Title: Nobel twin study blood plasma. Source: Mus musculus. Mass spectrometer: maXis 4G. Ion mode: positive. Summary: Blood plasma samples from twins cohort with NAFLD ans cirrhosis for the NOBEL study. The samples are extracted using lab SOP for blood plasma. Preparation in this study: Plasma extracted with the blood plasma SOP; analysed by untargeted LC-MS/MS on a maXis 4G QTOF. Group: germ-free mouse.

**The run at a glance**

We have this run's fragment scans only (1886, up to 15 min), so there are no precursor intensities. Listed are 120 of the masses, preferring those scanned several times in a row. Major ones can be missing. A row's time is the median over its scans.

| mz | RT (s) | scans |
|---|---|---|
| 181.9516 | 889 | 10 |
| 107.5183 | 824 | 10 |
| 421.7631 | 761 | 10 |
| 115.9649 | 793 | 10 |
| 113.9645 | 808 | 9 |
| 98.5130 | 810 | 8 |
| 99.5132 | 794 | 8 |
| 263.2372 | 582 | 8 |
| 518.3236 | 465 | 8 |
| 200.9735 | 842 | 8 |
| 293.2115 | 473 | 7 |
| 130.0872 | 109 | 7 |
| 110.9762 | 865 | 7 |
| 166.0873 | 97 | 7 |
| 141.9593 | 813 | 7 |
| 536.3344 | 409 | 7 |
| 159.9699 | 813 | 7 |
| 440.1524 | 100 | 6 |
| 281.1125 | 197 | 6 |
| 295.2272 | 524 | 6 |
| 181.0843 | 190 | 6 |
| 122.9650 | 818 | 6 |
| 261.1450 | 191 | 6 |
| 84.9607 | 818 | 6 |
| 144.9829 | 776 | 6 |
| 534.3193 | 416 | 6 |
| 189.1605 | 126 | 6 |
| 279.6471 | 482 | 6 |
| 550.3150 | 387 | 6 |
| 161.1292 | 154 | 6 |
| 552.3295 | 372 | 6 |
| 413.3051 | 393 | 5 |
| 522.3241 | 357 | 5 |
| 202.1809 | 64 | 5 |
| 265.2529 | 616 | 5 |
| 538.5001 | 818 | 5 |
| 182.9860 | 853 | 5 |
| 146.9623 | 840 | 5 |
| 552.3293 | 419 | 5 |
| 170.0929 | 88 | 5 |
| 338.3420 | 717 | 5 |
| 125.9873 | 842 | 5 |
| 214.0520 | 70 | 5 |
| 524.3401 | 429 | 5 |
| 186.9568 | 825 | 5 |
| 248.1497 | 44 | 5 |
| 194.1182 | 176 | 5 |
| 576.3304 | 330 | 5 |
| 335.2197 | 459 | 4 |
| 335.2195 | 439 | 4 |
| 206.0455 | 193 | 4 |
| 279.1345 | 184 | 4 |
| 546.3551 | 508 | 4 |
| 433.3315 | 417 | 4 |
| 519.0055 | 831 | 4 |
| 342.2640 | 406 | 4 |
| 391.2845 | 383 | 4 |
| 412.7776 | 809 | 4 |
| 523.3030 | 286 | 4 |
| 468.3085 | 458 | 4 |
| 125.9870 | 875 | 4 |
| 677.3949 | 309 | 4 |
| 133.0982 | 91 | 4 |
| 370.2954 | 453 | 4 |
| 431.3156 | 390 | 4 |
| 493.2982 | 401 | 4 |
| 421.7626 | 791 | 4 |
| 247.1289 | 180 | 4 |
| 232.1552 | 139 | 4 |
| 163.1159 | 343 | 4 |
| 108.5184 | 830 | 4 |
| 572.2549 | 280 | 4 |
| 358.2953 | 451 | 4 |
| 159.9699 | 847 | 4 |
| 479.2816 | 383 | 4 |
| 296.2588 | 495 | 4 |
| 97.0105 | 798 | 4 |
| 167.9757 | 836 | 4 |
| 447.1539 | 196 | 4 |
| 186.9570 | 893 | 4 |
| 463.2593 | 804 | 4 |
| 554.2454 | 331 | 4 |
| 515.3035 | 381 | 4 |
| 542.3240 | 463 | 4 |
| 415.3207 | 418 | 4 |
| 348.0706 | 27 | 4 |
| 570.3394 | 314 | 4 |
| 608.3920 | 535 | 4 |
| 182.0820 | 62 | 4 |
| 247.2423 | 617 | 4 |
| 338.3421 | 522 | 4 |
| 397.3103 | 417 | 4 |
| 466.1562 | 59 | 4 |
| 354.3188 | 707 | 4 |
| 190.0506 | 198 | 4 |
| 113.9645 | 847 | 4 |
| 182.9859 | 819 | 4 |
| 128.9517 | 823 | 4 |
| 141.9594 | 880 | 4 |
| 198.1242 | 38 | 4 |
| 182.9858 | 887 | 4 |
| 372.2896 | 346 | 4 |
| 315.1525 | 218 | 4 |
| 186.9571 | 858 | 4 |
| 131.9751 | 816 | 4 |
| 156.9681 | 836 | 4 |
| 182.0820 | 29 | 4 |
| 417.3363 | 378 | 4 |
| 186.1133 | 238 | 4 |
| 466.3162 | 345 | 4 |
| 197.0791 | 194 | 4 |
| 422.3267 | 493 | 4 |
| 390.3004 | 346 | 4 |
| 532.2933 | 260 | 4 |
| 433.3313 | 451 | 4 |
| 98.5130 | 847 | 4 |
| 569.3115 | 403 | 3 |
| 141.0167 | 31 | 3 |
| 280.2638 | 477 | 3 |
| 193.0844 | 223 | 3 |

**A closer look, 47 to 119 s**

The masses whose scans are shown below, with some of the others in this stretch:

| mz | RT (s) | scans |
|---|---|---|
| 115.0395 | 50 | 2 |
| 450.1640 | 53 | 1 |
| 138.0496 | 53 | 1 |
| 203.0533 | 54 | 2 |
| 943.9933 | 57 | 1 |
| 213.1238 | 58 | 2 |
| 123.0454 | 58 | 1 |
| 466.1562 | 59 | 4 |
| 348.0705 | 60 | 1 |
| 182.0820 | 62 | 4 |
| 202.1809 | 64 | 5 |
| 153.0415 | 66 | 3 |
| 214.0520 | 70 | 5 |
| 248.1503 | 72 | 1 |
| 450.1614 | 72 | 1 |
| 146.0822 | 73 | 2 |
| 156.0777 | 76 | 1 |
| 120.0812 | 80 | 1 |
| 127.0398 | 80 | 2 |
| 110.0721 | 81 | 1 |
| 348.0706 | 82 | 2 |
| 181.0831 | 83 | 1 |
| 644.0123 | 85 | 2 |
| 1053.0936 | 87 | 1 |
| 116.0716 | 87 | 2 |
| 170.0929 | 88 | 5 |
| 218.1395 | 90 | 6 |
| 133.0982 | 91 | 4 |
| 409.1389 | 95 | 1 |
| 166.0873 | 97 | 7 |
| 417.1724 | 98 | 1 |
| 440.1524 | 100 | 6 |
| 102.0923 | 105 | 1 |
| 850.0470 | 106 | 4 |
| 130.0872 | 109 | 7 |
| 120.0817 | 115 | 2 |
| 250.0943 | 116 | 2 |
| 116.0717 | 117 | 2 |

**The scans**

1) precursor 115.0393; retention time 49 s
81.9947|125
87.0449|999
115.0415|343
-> The ion is C5H7O3+. This scan alone may not settle the call.
Assigned peaks:
  87.0449 C4H7O2+ (CO lost)

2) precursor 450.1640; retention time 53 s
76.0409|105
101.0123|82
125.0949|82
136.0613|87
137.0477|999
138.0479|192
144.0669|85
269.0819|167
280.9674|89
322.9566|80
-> By mass alone: 144.0669 C6H10NO3+.

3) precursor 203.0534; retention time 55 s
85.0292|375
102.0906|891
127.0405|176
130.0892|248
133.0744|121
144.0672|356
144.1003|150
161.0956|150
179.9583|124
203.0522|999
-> Unassigned.

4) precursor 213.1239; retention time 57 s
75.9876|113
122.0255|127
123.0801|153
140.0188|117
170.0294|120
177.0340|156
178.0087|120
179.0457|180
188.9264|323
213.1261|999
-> Not annotated.

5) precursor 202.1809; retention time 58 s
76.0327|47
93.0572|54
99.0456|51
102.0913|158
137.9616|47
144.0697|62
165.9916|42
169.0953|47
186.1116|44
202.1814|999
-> The ion is C11H24NO2+. This scan alone may not settle the call.

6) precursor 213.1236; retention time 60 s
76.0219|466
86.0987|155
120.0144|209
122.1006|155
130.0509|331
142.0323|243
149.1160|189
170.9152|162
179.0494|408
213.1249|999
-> By mass alone: 130.0509 C5H8NO3+.

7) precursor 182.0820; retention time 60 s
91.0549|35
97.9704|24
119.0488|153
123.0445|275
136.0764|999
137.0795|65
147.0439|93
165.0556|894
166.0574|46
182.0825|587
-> Neutral formula C9H11NO3 ([M+H]+); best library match Tyrosine, SMILES c1(CC(N)C(=O)O)ccc(O)cc1. Stereochemistry is not determined.
Assigned peaks:
  182.0825 C9H12NO3+ (precursor)
  165.0556 C9H9O3+ (NH3 lost)
  136.0764 C8H10NO+ (CH2O2 lost)
  123.0445 C7H7O2+ (C2H5NO lost)

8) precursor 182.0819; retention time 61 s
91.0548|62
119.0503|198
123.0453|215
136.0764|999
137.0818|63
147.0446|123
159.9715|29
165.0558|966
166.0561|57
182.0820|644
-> Tyrosine, C9H11NO3, [M+H]+, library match (level 2). SMILES NC(Cc1ccc(O)cc1)C(=O)O.
Assigned peaks:
  182.0820 C9H12NO3+ (precursor)
  165.0558 C9H9O3+ (NH3 lost)
  147.0446 C9H7O2+ (H2O + NH3 lost)
  136.0764 C8H10NO+ (CH2O2 lost)
  123.0453 C7H7O2+ (C2H5NO lost)
  119.0503 C8H7O+ (CH5NO2 lost)
  91.0548 C7H7+ (C2H5NO3 lost)

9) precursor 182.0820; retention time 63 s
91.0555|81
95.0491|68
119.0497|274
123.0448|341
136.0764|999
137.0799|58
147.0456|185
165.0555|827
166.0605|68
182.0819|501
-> Level 2: Tyrosine | C9H11NO3 | [M+H]+ | NC(Cc1ccc(O)cc1)C(=O)O.
Assigned peaks:
  182.0819 C9H12NO3+ (precursor)
  165.0555 C9H9O3+ (NH3 lost)
  147.0456 C9H7O2+ (H2O + NH3 lost)
  136.0764 C8H10NO+ (CH2O2 lost)
  123.0448 C7H7O2+ (C2H5NO lost)
  119.0497 C8H7O+ (CH5NO2 lost)
  95.0491 C6H7O+ (C3H5NO2 lost)
  91.0555 C7H7+ (C2H5NO3 lost)

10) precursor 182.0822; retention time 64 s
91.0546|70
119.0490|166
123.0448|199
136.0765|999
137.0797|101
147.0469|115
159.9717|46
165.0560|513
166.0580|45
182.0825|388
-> [M+H]+, C9H11NO3, NC(Cc1ccc(O)cc1)C(=O)O, Tyrosine [level 2].
Assigned peaks:
  182.0825 C9H12NO3+ (precursor)
  165.0560 C9H9O3+ (NH3 lost)
  136.0765 C8H10NO+ (CH2O2 lost)
  123.0448 C7H7O2+ (C2H5NO lost)
  119.0490 C8H7O+ (CH5NO2 lost)
  91.0546 C7H7+ (C2H5NO3 lost)

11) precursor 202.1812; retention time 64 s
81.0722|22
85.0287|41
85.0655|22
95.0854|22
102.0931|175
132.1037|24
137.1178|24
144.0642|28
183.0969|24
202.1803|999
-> Ion formula probably C11H24NO2+.

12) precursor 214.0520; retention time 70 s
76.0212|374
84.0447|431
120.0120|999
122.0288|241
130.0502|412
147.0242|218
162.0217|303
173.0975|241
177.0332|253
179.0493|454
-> By mass alone: 130.0502 C5H8NO3+, 84.0447 C4H6NO+. Possible markers: 84.0447 (glutamate or glutamine fragment).

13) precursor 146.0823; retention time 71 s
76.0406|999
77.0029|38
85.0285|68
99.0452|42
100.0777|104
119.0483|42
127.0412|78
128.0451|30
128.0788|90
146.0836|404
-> Tentatively N-Isobutyrylglycine, CC(C)C(=O)NCC(=O)O or a related isomer (C6H11NO3, [M+H]+).
Assigned peaks:
  146.0836 C6H12NO3+ (precursor)
  99.0452 C5H7O2+ (CH5NO lost)
  85.0285 C4H5O2+ (C2H7NO lost)
  76.0406 C2H6NO2+ (C4H6O lost)
Chance of each structure for C6H11NO3 [M+H]+:
  0.43 N-Isobutyrylglycine, CC(C)C(=O)NCC(=O)O
  0.57 other

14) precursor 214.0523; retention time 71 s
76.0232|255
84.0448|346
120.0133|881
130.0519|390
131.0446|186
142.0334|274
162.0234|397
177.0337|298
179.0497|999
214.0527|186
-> By mass alone: 84.0448 C4H6NO+. Possible markers: 84.0448 (glutamate or glutamine fragment).

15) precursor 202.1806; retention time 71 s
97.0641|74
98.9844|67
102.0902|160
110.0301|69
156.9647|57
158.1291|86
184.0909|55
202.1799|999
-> Ion formula probably C11H24NO2+.

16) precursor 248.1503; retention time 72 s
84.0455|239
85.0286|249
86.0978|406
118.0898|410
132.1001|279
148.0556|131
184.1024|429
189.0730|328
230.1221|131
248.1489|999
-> Neutral losses: C6H10O5 to 86.0978. By mass alone: 86.0978 C5H12N+, 85.0286 C4H5O2+, 84.0455 C4H6NO+. Possible markers: 86.0978 (leucine or isoleucine immonium), 84.0455 (glutamate or glutamine fragment).

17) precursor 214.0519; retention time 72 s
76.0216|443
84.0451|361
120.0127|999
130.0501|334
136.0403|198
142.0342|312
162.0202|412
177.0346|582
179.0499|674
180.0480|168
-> By mass alone: 130.0501 C5H8NO3+, 84.0451 C4H6NO+. Possible markers: 84.0451 (glutamate or glutamine fragment).

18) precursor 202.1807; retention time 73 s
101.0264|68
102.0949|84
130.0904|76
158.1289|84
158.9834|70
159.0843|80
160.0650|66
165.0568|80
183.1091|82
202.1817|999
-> Ion formula probably C11H24NO2+. This scan alone may not settle the call.

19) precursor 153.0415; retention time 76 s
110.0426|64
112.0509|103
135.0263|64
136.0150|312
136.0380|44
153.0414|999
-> Tentatively Oxypurinol, O=c1nc2[nH][nH]cc-2c(=O)[nH]1 or a related isomer (C5H4N4O2, [M+H]+).
Assigned peaks:
  153.0414 C5H5N4O2+ (precursor)
  136.0380 C5H4N4O+•
Chance of each structure for C5H4N4O2 [M+H]+:
  0.49 Oxypurinol, O=c1nc2[nH][nH]cc-2c(=O)[nH]1
  0.51 other

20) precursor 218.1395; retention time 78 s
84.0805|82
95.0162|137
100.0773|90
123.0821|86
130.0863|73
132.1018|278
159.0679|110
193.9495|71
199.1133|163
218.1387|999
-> Ion formula probably C10H20NO4+. This scan alone may not settle the call.

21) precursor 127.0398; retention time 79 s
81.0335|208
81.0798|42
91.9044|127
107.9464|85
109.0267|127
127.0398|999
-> Ion formula probably C6H7O3+. This scan alone may not settle the call.

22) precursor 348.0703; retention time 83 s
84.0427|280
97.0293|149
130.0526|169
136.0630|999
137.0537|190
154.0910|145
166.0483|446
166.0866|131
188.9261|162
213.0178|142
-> Tentatively adenosine 5'-monophosphate, Nc1ncnc2c1ncn2C1OC(COP(=O)(O)O)C(O)C1O or a related isomer (C10H14N5O7P, [M+H]+).
Assigned peaks:
  136.0630 C5H6N5+
  97.0293 C5H5O2+
Chance of each structure:
  0.23 adenosine 5'-monophosphate, Nc1ncnc2c1ncn2C1OC(COP(=O)(O)O)C(O)C1O as [M+H]+
  0.09 2'-Adenylic acid, Nc1ncnc2c1ncn2C1OC(CO)C(O)C1OP(=O)(O)O as [M+H]+
  0.05 3'-AMP, Nc1ncnc2c1ncn2C1OC(CO)C(OP(=O)(O)O)C1O as [M+H]+
  0.04 Alpha-adenosine monophosphate, Nc1ncnc2ncn(C3OC(COP(=O)(O)O)C(O)C3O)c12 as [M+H]+
  0.04 Nc1ncnc2c1ncn2C1OC(CO[P+](O)(O)O)C(O)C1O as [M]+
  0.55 other

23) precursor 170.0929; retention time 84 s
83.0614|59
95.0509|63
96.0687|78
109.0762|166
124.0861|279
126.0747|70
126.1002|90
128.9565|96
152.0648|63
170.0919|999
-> The ion is C7H12N3O2+.

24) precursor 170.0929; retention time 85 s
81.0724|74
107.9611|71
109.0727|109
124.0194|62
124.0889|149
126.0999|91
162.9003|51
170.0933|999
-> The ion is C7H12N3O2+.

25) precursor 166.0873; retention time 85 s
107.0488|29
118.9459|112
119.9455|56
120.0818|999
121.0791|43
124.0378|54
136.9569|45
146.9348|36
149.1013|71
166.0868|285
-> C9H12NO2+; most likely C9H11NO2 as [M+H]+. No structure assigned. This scan alone may not settle the call.
Assigned peaks:
  166.0868 C9H12NO2+ (precursor)
  120.0818 C8H10N+ (CH2O2 lost)
Chance of each structure for C9H11NO2 [M+H]+:
  0.16 Atrolactamide, CC(O)(C(N)=O)c1ccccc1
  0.03 Phenylalanine, NC(Cc1ccccc1)C(=O)O
  0.81 other

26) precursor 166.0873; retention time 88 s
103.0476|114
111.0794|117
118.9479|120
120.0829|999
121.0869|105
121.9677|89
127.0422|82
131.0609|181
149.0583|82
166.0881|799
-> Neutral losses: CH2O2 to 120.0829.

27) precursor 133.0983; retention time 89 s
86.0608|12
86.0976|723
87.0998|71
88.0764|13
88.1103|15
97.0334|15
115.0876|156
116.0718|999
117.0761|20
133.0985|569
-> C5H13N2O2+; most likely C5H12N2O2 as [M+H]+. No structure assigned.
Assigned peaks:
  133.0985 C5H13N2O2+ (precursor)
  116.0718 C5H10NO2+ (NH3 lost)
  115.0876 C5H11N2O+ (H2O lost)

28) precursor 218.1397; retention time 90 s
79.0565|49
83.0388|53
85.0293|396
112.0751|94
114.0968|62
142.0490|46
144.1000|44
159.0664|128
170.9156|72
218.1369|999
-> Neutral losses: C3H9N to 159.0664. By mass alone: 85.0293 C4H5O2+.

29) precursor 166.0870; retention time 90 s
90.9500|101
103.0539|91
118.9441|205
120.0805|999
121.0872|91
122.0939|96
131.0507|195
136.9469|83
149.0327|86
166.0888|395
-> The ion is C9H12NO2+.
Assigned peaks:
  166.0888 C9H12NO2+ (precursor)
  131.0507 C9H7O+ (H2O + NH3 lost)
  120.0805 C8H10N+ (CH2O2 lost)
  103.0539 C8H7+ (CH5NO2 lost)

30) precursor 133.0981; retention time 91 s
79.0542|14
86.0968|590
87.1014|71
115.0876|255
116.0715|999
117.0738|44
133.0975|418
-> C5H13N2O2+; most likely C5H12N2O2 as [M+H]+. No structure assigned.
Assigned peaks:
  133.0975 C5H13N2O2+ (precursor)
  116.0715 C5H10NO2+ (NH3 lost)
  115.0876 C5H11N2O+ (H2O lost)

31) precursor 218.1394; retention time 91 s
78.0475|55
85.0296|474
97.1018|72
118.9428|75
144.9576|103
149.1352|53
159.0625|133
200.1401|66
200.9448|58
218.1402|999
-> The ion is C10H20NO4+.
Assigned peaks:
  218.1402 C10H20NO4+ (precursor)
  97.1018 C7H13+ (C3H7NO4 lost)
  85.0296 C4H5O2+ (C6H15NO2 lost)
  78.0475 C6H6+•

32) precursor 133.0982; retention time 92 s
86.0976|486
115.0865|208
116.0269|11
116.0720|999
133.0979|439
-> C5H13N2O2+; most likely C5H12N2O2 as [M+H]+. No structure assigned.
Assigned peaks:
  133.0979 C5H13N2O2+ (precursor)
  116.0720 C5H10NO2+ (NH3 lost)
  115.0865 C5H11N2O+ (H2O lost)

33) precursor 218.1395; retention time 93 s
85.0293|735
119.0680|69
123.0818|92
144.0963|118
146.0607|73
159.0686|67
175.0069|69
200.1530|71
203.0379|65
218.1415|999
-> Tentative formulas, best first: C10H20NO4+ 0.27. By mass alone: 85.0293 C4H5O2+.

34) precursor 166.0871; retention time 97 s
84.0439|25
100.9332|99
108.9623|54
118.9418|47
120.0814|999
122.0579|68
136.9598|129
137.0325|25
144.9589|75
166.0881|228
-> Ion formula probably C9H12NO2+.
Assigned peaks:
  166.0881 C9H12NO2+ (precursor)
  120.0814 C8H10N+ (CH2O2 lost)
Chance of each structure for C9H11NO2 [M+H]+:
  0.18 Phenylalanine, NC(Cc1ccccc1)C(=O)O
  0.82 other

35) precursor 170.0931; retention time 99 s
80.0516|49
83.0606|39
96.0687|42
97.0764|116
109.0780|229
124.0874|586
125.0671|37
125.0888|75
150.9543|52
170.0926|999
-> Putatively 1-Methyl-L-histidine (C7H11N3O2, [M+H]+): Cn1cnc(CC(N)C(=O)O)c1 Alternative with the same formula: 3-methylhistidine (Cn1cncc1CC(N)C(=O)O).
Assigned peaks:
  170.0926 C7H12N3O2+ (precursor)
  124.0874 C6H10N3+ (CH2O2 lost)
  97.0764 C5H9N2+ (C2H3NO2 lost)
  83.0606 C4H7N2+ (C3H5NO2 lost)

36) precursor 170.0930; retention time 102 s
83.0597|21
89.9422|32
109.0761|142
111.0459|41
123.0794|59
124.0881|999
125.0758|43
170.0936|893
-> Tentatively 1-Methyl-L-histidine, Cn1cnc(CC(N)C(=O)O)c1 or a related isomer (C7H11N3O2, [M+H]+).
Assigned peaks:
  170.0936 C7H12N3O2+ (precursor)
  124.0881 C6H10N3+ (CH2O2 lost)
  109.0761 C6H9N2+ (CH3NO2 lost)
Chance of each structure for C7H11N3O2 [M+H]+:
  0.37 1-Methyl-L-histidine, Cn1cnc(CC(N)C(=O)O)c1
  0.03 2-amino-3-(2-methyl-1H-imidazol-5-yl)propanoic acid, Cc1ncc(CC(N)C(=O)O)[nH]1
  0.60 other

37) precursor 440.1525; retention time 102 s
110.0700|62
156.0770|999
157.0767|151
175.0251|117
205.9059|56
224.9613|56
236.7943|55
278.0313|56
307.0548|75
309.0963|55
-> By mass alone: 157.0767 C10H9N2+, 156.0770 C6H10N3O2+.

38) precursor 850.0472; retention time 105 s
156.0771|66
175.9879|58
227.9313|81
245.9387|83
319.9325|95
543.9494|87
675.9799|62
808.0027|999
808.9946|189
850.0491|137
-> Neutral losses: C3H6 to 808.0027. By mass alone: 156.0771 C6H10N3O2+.

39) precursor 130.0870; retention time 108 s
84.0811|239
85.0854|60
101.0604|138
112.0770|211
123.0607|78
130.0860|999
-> Ion formula probably C6H12NO2+. This scan alone may not settle the call.
Assigned peaks:
  130.0860 C6H12NO2+ (precursor)
  112.0770 C6H10NO+ (H2O lost)
  101.0604 C5H9O2+ (CH3N lost)
  84.0811 C5H10N+ (CH2O2 lost)

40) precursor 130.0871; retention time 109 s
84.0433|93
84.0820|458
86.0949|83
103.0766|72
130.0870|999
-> C6H12NO2+; most likely C6H11NO2 as [M+H]+. No structure assigned. This scan alone may not settle the call.
Assigned peaks:
  130.0870 C6H12NO2+ (precursor)
  103.0766 C5H11O2+ (HCN lost)
  84.0820 C5H10N+ (CH2O2 lost)
Chance of each structure for C6H11NO2 [M+H]+:
  0.14 Pipecolic acid, O=C(O)C1CCCCN1
  0.03 N-Methyl-L-proline, CN1CCCC1C(=O)O
  0.83 other

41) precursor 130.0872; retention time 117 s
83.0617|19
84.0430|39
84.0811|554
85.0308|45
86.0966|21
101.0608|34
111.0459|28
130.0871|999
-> C6H12NO2+; most likely C6H11NO2 as [M+H]+. No structure assigned.
Assigned peaks:
  130.0871 C6H12NO2+ (precursor)
  101.0608 C5H9O2+ (CH3N lost)
  84.0811 C5H10N+ (CH2O2 lost)
Chance of each structure for C6H11NO2 [M+H]+:
  0.19 Pipecolic acid, O=C(O)C1CCCCN1
  0.05 N-Methyl-L-proline, CN1CCCC1C(=O)O
  0.03 cycloleucine, NC1(C(=O)O)CCCC1
  0.73 other

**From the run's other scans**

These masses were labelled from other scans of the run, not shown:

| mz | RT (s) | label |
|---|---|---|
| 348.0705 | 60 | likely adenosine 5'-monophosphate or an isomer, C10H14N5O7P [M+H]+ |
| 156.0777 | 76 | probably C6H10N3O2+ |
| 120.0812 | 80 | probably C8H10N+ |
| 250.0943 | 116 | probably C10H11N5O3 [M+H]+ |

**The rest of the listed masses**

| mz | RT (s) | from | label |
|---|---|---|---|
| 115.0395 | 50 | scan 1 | probably C5H7O3+ |
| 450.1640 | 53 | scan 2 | unlabelled |
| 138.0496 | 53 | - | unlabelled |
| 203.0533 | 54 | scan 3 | unlabelled |
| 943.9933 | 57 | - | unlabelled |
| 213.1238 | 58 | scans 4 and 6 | unlabelled |
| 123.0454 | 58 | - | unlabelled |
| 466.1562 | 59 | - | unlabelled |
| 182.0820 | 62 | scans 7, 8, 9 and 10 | putatively Tyrosine, C9H11NO3 [M+H]+ |
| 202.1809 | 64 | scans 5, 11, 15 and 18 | probably C11H24NO2+ |
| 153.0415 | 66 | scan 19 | tentatively Oxypurinol or an isomer, C5H4N4O2 [M+H]+ |
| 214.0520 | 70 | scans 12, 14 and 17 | unlabelled |
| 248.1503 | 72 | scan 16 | unlabelled |
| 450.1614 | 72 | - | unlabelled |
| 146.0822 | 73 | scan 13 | tentatively N-Isobutyrylglycine or an isomer, C6H11NO3 [M+H]+ |
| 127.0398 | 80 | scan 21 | tentatively C6H7O3+ |
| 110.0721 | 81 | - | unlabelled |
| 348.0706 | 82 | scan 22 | tentatively adenosine 5'-monophosphate or an isomer, C10H14N5O7P [M+H]+ |
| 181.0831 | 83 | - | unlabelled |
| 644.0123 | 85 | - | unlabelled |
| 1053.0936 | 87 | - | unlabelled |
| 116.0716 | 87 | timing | probably [M+H-NH3]+ of the molecule that gives 133.0982 (C5H12N2O2) |
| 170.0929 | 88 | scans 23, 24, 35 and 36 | putatively 1-Methyl-L-histidine or an isomer, C7H11N3O2 [M+H]+ |
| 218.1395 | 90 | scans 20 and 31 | tentatively C10H20NO4+ |
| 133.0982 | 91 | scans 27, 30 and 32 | probably C5H12N2O2 [M+H]+ |
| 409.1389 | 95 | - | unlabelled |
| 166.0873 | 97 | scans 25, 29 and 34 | probably C9H11NO2 [M+H]+ |
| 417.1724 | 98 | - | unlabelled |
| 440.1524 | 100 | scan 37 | unlabelled |
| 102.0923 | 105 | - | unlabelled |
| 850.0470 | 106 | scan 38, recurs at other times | unlabelled (perhaps background, or a peak's tail) |
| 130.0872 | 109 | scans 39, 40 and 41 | probably C6H11NO2 [M+H]+ |
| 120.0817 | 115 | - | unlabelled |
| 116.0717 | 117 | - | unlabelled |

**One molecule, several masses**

- At 91 s, 2 masses probably come from one molecule, C5H12N2O2: 133.0982 [M+H]+ and 116.0716 [M+H-NH3]+.